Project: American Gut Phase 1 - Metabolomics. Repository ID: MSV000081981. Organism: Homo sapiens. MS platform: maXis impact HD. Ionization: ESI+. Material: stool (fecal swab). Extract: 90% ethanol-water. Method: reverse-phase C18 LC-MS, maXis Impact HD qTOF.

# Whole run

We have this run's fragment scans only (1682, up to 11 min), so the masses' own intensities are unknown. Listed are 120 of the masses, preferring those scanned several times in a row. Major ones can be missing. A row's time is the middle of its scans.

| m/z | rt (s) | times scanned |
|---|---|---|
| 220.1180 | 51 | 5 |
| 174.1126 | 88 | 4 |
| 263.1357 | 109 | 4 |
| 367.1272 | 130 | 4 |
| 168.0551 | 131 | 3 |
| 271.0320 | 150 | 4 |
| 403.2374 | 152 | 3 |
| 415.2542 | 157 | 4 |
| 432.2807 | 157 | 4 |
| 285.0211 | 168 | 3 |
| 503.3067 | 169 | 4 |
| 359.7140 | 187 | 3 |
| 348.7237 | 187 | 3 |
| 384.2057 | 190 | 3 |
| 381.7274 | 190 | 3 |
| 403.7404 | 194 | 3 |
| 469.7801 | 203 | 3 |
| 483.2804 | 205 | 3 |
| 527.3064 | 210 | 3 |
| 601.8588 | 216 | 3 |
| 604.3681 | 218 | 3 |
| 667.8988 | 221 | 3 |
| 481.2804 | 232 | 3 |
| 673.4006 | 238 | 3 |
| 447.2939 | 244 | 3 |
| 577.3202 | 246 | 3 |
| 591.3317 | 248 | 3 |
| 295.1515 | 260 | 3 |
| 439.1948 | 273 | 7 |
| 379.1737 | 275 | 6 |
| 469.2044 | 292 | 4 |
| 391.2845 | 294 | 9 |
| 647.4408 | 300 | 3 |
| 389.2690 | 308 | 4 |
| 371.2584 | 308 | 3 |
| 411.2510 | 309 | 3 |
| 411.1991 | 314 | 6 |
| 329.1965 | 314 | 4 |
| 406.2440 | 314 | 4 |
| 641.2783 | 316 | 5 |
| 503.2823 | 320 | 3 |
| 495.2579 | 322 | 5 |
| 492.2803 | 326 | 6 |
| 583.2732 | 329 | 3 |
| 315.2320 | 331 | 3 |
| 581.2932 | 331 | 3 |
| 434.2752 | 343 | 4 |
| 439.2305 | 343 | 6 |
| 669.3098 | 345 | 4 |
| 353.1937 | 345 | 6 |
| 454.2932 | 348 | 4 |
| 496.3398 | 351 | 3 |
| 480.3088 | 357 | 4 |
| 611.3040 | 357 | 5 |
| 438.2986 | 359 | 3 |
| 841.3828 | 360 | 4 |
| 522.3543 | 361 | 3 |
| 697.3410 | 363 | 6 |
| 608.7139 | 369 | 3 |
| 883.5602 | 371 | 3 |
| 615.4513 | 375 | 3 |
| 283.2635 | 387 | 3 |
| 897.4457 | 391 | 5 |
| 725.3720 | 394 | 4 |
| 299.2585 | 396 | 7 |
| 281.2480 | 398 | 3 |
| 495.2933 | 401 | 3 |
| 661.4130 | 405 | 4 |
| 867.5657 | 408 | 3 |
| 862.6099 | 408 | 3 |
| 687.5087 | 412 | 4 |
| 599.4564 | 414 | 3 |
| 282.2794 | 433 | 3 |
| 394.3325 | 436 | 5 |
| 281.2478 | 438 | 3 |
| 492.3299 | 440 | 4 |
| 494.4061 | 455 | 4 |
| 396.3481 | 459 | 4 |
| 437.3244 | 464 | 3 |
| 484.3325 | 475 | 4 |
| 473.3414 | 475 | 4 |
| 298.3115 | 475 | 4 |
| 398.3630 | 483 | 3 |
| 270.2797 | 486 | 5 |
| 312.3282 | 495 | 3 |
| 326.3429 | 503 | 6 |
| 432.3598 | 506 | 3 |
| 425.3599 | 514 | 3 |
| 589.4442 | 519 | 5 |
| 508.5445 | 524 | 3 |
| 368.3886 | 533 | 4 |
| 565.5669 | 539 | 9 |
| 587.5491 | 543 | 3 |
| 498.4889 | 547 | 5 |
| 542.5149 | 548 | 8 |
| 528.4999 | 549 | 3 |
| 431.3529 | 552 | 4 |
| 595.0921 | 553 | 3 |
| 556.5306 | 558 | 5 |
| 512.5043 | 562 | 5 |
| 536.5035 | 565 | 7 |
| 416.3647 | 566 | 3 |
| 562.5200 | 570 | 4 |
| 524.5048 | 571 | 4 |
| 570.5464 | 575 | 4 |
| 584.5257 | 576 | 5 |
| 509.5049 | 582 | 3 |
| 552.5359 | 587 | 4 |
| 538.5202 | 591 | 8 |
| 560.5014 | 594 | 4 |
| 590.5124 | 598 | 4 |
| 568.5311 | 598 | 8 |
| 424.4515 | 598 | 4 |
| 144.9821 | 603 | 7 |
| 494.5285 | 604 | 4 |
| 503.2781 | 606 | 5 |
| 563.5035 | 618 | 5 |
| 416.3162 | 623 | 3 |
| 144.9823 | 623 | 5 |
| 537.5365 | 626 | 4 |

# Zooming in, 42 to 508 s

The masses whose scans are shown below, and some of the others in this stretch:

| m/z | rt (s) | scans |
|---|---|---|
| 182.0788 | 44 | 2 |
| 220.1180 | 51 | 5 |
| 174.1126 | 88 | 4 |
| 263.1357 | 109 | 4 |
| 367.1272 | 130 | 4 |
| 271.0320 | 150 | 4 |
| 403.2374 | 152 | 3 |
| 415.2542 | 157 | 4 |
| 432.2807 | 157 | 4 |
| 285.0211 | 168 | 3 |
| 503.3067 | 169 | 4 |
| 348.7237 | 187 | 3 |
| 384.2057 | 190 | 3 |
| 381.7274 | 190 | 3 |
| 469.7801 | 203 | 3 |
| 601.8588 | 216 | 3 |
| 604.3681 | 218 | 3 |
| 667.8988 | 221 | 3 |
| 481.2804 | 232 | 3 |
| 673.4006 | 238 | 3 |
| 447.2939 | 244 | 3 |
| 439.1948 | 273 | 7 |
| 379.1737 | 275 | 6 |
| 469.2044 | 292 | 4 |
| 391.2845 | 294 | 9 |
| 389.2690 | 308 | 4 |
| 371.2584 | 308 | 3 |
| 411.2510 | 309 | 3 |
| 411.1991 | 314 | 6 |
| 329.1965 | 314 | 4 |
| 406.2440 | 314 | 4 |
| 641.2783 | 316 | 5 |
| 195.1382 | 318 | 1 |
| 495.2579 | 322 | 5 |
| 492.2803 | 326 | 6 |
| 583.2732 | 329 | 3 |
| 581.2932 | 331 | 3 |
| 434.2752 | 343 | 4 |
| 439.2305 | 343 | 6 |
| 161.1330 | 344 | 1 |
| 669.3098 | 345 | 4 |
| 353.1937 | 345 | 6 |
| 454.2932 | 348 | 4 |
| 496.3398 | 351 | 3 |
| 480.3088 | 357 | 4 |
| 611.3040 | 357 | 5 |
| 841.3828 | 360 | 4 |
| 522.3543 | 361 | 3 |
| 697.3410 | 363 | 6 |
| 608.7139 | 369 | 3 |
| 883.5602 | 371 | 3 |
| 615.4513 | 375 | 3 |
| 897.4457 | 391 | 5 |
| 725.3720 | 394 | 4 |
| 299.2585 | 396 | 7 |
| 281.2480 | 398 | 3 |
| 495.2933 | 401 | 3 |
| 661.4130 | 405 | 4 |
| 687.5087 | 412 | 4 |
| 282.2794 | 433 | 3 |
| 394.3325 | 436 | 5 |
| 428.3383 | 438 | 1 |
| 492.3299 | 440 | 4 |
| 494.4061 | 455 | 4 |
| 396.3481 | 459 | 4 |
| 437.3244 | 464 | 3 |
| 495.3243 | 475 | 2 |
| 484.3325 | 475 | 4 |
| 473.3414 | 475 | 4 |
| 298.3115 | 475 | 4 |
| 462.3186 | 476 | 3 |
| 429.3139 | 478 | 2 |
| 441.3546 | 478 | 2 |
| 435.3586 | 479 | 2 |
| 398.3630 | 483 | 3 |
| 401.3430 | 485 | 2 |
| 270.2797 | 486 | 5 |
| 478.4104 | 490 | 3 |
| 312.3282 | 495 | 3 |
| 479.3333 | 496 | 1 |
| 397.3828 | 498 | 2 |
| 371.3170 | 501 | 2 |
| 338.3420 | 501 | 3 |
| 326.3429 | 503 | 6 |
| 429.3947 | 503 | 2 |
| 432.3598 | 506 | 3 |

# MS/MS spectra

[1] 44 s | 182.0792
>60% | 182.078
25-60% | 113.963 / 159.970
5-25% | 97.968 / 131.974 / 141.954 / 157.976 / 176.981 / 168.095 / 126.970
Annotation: Reads as inorganic or metal-containing ion. Estimated probability 0.80.

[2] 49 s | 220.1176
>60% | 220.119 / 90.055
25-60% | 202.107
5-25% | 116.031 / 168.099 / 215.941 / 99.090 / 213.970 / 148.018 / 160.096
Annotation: Likely formula C9H17NO5 ([M+H]+, ion C9H18NO5+).

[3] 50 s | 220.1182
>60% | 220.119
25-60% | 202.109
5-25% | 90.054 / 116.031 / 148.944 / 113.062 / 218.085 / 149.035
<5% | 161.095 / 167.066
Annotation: Ion formula C9H18NO5+; adduct and structure open. A better scan would help confirm this.

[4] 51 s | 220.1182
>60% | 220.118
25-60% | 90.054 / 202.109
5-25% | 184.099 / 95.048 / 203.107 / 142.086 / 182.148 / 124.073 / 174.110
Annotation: Ion formula C9H18NO5+; adduct and structure open. A better scan would help confirm this.

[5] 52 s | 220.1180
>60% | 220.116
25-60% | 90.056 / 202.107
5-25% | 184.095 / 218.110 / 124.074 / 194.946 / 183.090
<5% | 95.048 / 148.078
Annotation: Likely pantothenic acid, CC(C)(CO)C(O)C(=O)NCCC(=O)O (C9H17NO5, [M+H]+). A better scan would help confirm this. Estimated probability 0.87.
Possible structures for C9H17NO5 [M+H]+ (probability):
- pantothenic acid, CC(C)(CO)C(O)C(=O)NCCC(=O)O: 0.87
- none of these: 0.13
Peaks:
- 90.056 C3H8NO2+
- 95.048 C6H7O+
- 202.107 C9H16NO4+ loss of H2O

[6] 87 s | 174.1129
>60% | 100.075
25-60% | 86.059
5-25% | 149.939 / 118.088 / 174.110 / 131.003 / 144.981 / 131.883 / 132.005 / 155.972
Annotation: Likely formula C8H15NO3 ([M+H]+, ion C8H16NO3+). A better scan would help confirm this. Estimated probability 0.91.
Possible structures for C8H15NO3 [M+H]+ (probability):
- methyl 3-morpholin-4-ylpropanoate, COC(=O)CCN1CCOCC1: 0.11
- none of these: 0.89
Peaks:
- 86.059 C4H8NO+ loss of C4H8O2
- 100.075 C5H10NO+ loss of C3H6O2
- 174.110 C8H16NO3+ precursor

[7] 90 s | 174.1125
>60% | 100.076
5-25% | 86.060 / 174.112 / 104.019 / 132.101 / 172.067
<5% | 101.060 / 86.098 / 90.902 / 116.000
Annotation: Likely formula C8H15NO3 ([M+H]+, ion C8H16NO3+). A better scan would help confirm this. Estimated probability 0.85.
Peaks:
- 86.060 C4H8NO+ loss of C4H8O2
- 100.076 C5H10NO+ loss of C3H6O2
- 101.060 C5H9O2+ loss of C3H7NO
- 132.101 C6H14NO2+ loss of C2H2O
- 174.112 C8H16NO3+ precursor

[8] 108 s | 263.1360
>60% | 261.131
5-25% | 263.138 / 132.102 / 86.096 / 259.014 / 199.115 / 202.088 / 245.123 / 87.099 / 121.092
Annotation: Tentative composition C12H20N2NaO3+. Another ion of the same compound would help confirm this.

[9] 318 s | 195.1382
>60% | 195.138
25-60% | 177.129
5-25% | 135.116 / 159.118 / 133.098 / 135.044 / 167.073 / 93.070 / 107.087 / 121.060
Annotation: Ion formula C12H19O2+; adduct and structure open.

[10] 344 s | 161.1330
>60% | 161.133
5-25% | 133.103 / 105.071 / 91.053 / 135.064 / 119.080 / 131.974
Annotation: Tentative composition C12H17+. A better scan would help confirm this.

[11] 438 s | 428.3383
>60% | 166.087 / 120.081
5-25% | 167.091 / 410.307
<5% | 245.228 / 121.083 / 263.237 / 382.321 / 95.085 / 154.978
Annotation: Low-mass fragments fit 166.087 C9H12NO2+, 120.081 C8H10N+. Candidate ion formulas, none certain: C24H46NO5+, score 0.48.

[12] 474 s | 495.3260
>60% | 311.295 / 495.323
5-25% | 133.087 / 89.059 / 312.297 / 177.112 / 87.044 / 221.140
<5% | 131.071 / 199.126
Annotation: Low-mass fragments fit 89.059 C4H9O2+, 87.044 C4H7O2+.

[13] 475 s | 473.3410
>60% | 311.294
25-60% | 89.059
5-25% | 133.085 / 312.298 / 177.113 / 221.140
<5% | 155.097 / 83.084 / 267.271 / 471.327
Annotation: Likely Phylloquinone, CC(=CCC1=C(C)C(=O)c2ccccc2C1=O)CCCC(C)CCCC(C)CCCC(C)C or a close isomer (C31H46O2, [M+Na]+). A better scan would help confirm this. Estimated probability 0.74.
Possible structures for C31H46O2 [M+Na]+ (probability):
- Phylloquinone, CC(=CCC1=C(C)C(=O)c2ccccc2C1=O)CCCC(C)CCCC(C)CCCC(C)C: 0.41
- none of these: 0.59
Peaks:
- 311.294 C20H39O2+

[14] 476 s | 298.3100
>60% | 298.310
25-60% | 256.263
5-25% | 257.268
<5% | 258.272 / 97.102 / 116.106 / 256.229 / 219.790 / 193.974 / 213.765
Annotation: Likely formula C19H39NO ([M+H]+, ion C19H40NO+). A better scan would help confirm this. Estimated probability 0.92.
Peaks:
- 97.102 C7H13+
- 256.263 C16H34NO+ loss of C3H6
- 298.310 C19H40NO+ precursor

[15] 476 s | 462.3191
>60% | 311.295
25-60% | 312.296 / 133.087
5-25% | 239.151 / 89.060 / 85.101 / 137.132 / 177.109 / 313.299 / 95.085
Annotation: Low-mass fragments fit 137.132 C10H17+, 95.085 C7H11+, 89.060 C4H9O2+, 85.101 C6H13+.

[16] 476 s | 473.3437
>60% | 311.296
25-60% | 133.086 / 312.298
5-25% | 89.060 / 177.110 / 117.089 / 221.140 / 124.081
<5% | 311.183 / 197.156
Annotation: Low-mass fragments fit 133.086 C6H13O3+, 89.060 C4H9O2+.

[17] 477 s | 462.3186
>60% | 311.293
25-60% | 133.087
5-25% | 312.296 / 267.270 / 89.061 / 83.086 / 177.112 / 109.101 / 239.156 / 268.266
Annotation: Low-mass fragments fit 109.101 C8H13+, 83.086 C6H11+.

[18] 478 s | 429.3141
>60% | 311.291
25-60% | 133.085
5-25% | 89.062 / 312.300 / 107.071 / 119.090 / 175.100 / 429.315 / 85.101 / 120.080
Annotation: Low-mass fragments fit 133.085 C6H13O3+, 85.101 C6H13+.

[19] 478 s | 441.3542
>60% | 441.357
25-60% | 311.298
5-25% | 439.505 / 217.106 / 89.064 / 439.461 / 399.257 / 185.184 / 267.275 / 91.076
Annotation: Tentative composition C24H50NaO5+. Another ion of the same compound would help confirm this.

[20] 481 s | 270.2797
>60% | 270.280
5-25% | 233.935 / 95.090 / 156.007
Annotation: Ion formula C17H36NO+; adduct and structure open. A better scan would help confirm this.

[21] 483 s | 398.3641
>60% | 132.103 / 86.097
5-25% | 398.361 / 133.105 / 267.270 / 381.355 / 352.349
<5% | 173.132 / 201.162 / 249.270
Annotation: Likely formula C24H47NO3 ([M+H]+, ion C24H48NO3+). A better scan would help confirm this. Estimated probability 0.92.
Possible structures for C24H47NO3 [M+H]+ (probability):
- 4-methyl-2-(octadecanoylamino)pentanoic acid, CCCCCCCCCCCCCCCCCC(=O)NC(CC(C)C)C(=O)O: 0.28
- 2-(octadecanoylamino)hexanoic acid, CCCCCCCCCCCCCCCCCC(=O)NC(CCCC)C(=O)O: 0.16
- none of these: 0.56
Peaks:
- 86.097 C5H12N+
- 132.103 C6H14NO2+
- 173.132 C13H17+
- 398.361 C24H48NO3+ precursor

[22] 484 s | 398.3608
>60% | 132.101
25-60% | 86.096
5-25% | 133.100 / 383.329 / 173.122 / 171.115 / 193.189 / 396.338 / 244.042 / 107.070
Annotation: Low-mass fragments fit 132.101 C6H14NO2+, 107.070 C4H11O3+, 86.096 C5H12N+.

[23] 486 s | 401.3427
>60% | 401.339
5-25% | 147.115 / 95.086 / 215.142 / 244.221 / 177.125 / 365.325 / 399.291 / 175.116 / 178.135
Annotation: Ion formula C27H45O2+; adduct and structure open. A better scan would help confirm this.

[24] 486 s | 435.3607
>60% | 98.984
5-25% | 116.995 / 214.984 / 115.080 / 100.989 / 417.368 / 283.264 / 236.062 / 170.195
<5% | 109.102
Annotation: Tentatively Tris(2-ethylhexyl)phosphate, CCCCC(CC)COP(=O)(OCC(CC)CCCC)OCC(CC)CCCC (C24H51O4P, [M+H]+). A better scan would help confirm this. Estimated probability 0.62.
Possible structures for C24H51O4P [M+H]+ (probability):
- Tris(2-ethylhexyl)phosphate, CCCCC(CC)COP(=O)(OCC(CC)CCCC)OCC(CC)CCCC: 0.62
- dodecyl dihexyl phosphate, CCCCCCCCCCCCOP(=O)(OCCCCCC)OCCCCCC: 0.07
- trioctyl phosphate, CCCCCCCCOP(=O)(OCCCCCCCC)OCCCCCCCC: 0.05
- didodecyl hydrogen phosphate, CCCCCCCCCCCCOP(=O)(O)OCCCCCCCCCCCC: 0.03
- none of these: 0.23
Peaks:
- 98.984 H4O4P+
- 109.102 C8H13+

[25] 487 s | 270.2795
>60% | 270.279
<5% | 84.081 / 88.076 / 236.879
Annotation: Likely formula C17H35NO ([M+H]+, ion C17H36NO+). Estimated probability 0.73.
Possible structures for C17H35NO [M+H]+ (probability):
- Capsi-amide, CC(=O)NCCCCCCCCCCCCC(C)C: 0.25
- 2-(4-decylpiperidin-1-yl)ethanol, CCCCCCCCCCC1CCN(CCO)CC1: 0.04
- none of these: 0.71
Peaks:
- 84.081 C5H10N+
- 88.076 C4H10NO+
- 270.279 C17H36NO+ precursor

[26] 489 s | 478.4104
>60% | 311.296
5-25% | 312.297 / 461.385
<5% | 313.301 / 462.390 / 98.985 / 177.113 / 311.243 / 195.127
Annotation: Ion formula C26H56NO6+; adduct and structure open. Some main peaks are unassigned, so the spectrum may be mixed.

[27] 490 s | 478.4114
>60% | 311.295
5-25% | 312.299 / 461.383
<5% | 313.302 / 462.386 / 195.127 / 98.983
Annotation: Ion formula C26H56NO6+; adduct and structure open. Some main peaks are unassigned, so the spectrum may be mixed.

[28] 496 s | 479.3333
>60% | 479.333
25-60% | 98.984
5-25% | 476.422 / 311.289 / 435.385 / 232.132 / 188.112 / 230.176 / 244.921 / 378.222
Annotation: No annotation.

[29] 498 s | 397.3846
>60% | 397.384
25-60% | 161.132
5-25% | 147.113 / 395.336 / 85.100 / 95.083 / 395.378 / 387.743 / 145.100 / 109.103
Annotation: Tentative composition C29H49+. A better scan would help confirm this.

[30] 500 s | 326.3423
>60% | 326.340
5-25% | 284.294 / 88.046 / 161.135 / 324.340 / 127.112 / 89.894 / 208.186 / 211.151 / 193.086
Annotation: Ion formula C21H44NO+; adduct and structure open. A better scan would help confirm this.

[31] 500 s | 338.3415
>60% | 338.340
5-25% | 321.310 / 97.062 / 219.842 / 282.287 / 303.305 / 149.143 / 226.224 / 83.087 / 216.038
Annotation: Ion formula C22H44NO+; adduct and structure open. A better scan would help confirm this.

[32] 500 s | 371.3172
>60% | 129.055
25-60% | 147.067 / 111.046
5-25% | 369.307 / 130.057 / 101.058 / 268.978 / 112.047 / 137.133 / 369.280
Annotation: Tentative composition C22H43O4+. A better scan would help confirm this.

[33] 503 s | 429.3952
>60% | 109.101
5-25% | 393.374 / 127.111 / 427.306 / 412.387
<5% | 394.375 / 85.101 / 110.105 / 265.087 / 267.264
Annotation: Ion formula C26H53O4+; adduct and structure open. A better scan would help confirm this. Estimated probability 0.91.
Peaks:
- 109.101 C8H13+
- 127.111 C8H15O+

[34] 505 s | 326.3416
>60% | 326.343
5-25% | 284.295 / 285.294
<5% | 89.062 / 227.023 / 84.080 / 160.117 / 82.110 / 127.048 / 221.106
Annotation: Tentative composition C21H44NO+.

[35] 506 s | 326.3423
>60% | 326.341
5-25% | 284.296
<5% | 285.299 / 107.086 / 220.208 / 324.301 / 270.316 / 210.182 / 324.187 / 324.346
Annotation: Tentative composition C21H44NO+.

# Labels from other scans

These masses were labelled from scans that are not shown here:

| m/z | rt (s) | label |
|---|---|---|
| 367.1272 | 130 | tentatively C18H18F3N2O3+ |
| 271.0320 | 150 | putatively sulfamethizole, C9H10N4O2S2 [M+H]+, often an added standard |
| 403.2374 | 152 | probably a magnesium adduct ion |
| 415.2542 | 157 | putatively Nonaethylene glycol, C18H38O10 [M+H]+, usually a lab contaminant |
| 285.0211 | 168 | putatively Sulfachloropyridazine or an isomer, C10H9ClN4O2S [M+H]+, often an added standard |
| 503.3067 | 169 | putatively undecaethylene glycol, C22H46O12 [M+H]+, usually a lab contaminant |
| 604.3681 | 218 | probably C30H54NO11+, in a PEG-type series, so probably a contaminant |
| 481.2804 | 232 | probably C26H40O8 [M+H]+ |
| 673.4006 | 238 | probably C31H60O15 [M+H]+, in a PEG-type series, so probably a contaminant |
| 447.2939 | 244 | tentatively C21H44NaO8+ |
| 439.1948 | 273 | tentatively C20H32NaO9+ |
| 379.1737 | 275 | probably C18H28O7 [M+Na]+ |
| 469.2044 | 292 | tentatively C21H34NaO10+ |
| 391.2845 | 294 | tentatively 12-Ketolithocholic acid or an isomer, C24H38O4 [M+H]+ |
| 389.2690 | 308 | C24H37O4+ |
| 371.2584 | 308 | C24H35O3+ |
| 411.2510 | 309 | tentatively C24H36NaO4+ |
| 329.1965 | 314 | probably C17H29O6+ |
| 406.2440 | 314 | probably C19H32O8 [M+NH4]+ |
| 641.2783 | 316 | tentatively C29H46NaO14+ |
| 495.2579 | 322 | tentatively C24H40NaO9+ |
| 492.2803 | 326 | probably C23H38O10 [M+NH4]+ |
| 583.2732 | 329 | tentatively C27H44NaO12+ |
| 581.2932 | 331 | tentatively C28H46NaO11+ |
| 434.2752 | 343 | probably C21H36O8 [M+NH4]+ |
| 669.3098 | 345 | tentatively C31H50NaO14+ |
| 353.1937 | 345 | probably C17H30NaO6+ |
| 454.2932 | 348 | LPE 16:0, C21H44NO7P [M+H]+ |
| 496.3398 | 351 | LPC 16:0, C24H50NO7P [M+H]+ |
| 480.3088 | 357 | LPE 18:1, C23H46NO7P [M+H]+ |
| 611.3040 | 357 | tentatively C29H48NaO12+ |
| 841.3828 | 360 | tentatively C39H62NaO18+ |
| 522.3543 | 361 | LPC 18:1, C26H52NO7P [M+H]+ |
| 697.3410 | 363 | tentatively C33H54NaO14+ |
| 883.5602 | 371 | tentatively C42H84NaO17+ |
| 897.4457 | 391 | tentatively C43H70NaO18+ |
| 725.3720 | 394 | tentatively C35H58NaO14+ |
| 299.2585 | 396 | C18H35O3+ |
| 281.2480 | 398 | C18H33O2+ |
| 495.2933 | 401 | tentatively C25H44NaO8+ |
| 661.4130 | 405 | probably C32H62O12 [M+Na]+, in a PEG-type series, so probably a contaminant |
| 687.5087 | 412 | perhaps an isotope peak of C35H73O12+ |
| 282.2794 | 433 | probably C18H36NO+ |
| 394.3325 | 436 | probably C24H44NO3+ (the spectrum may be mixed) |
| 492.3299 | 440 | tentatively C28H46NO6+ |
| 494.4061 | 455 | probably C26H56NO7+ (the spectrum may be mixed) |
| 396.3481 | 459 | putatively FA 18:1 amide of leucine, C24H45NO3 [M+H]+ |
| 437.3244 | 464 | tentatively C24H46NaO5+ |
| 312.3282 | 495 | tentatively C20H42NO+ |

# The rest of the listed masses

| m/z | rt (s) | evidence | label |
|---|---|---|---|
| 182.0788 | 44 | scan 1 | probably an inorganic or metal-containing ion |
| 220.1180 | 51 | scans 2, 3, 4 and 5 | likely pantothenic acid, C9H17NO5 [M+H]+ |
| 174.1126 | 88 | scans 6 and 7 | probably C8H15NO3 [M+H]+ |
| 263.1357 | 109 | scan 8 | tentatively C12H20N2NaO3+ |
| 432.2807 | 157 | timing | probably [M+NH4]+ of the molecule that gives 415.2542 (putatively Nonaethylene glycol), usually a lab contaminant |
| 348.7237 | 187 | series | probably an ethoxylated polymer, in a series with steps of C2H4O |
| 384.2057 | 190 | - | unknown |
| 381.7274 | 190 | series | probably an ethoxylated polymer, in a series with steps of C2H4O |
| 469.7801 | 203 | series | probably an ethoxylated polymer, in a series with steps of C2H4O |
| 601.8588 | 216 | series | probably an ethoxylated polymer, in a series with steps of C2H4O |
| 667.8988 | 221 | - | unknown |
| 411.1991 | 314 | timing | probably [M+Na]+ of the molecule that gives 406.2440 (C19H32O8) |
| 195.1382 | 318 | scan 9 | probably C12H19O2+ |
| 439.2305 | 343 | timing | probably [M+Na]+ of the molecule that gives 434.2752 (C21H36O8) |
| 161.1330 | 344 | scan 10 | tentatively C12H17+ |
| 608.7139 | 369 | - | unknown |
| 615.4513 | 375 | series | probably an ethoxylated polymer, in a series with steps of C2H4O |
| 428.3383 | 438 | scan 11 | unknown |
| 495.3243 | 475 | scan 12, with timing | probably [M+2Na-H]+ of the molecule that gives 473.3414 (likely Phylloquinone or an isomer) |
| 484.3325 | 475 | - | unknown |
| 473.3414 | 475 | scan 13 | likely Phylloquinone or an isomer, C31H46O2 [M+Na]+ |
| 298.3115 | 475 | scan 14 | probably C19H39NO [M+H]+ |
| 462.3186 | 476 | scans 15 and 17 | unknown |
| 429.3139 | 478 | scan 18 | unknown |
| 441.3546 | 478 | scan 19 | tentatively C24H50NaO5+ |
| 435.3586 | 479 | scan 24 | tentatively Tris(2-ethylhexyl)phosphate, C24H51O4P [M+H]+, usually a lab contaminant |
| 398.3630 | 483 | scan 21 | probably C24H47NO3 [M+H]+ |
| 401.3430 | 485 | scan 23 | probably C27H45O2+ |
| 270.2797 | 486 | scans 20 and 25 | probably C17H35NO [M+H]+ |
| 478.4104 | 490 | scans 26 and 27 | probably C26H56NO6+ (the spectrum may be mixed) |
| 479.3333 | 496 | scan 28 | unknown |
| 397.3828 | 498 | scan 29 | tentatively C29H49+ |
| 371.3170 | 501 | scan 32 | tentatively C22H43O4+ |
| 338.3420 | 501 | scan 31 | probably C22H44NO+ |
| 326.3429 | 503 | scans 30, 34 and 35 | probably C21H44NO+ |
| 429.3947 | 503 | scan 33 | probably C26H53O4+ |
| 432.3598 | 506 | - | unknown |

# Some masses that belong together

- At 157 s, 2 masses probably come from one molecule, putatively Nonaethylene glycol (C18H38O10), usually a lab contaminant: 415.2542 [M+H]+ and 432.2807 [M+NH4]+.
- At 314 s, 2 masses probably come from one molecule, C19H32O8: 406.2440 [M+NH4]+ and 411.1991 [M+Na]+.
- At 343 s, 2 masses probably come from one molecule, C21H36O8: 434.2752 [M+NH4]+ and 439.2305 [M+Na]+.
- At 475 s, 2 masses probably come from one molecule, likely Phylloquinone or an isomer (C31H46O2): 473.3414 [M+Na]+ and 495.3243 [M+2Na-H]+.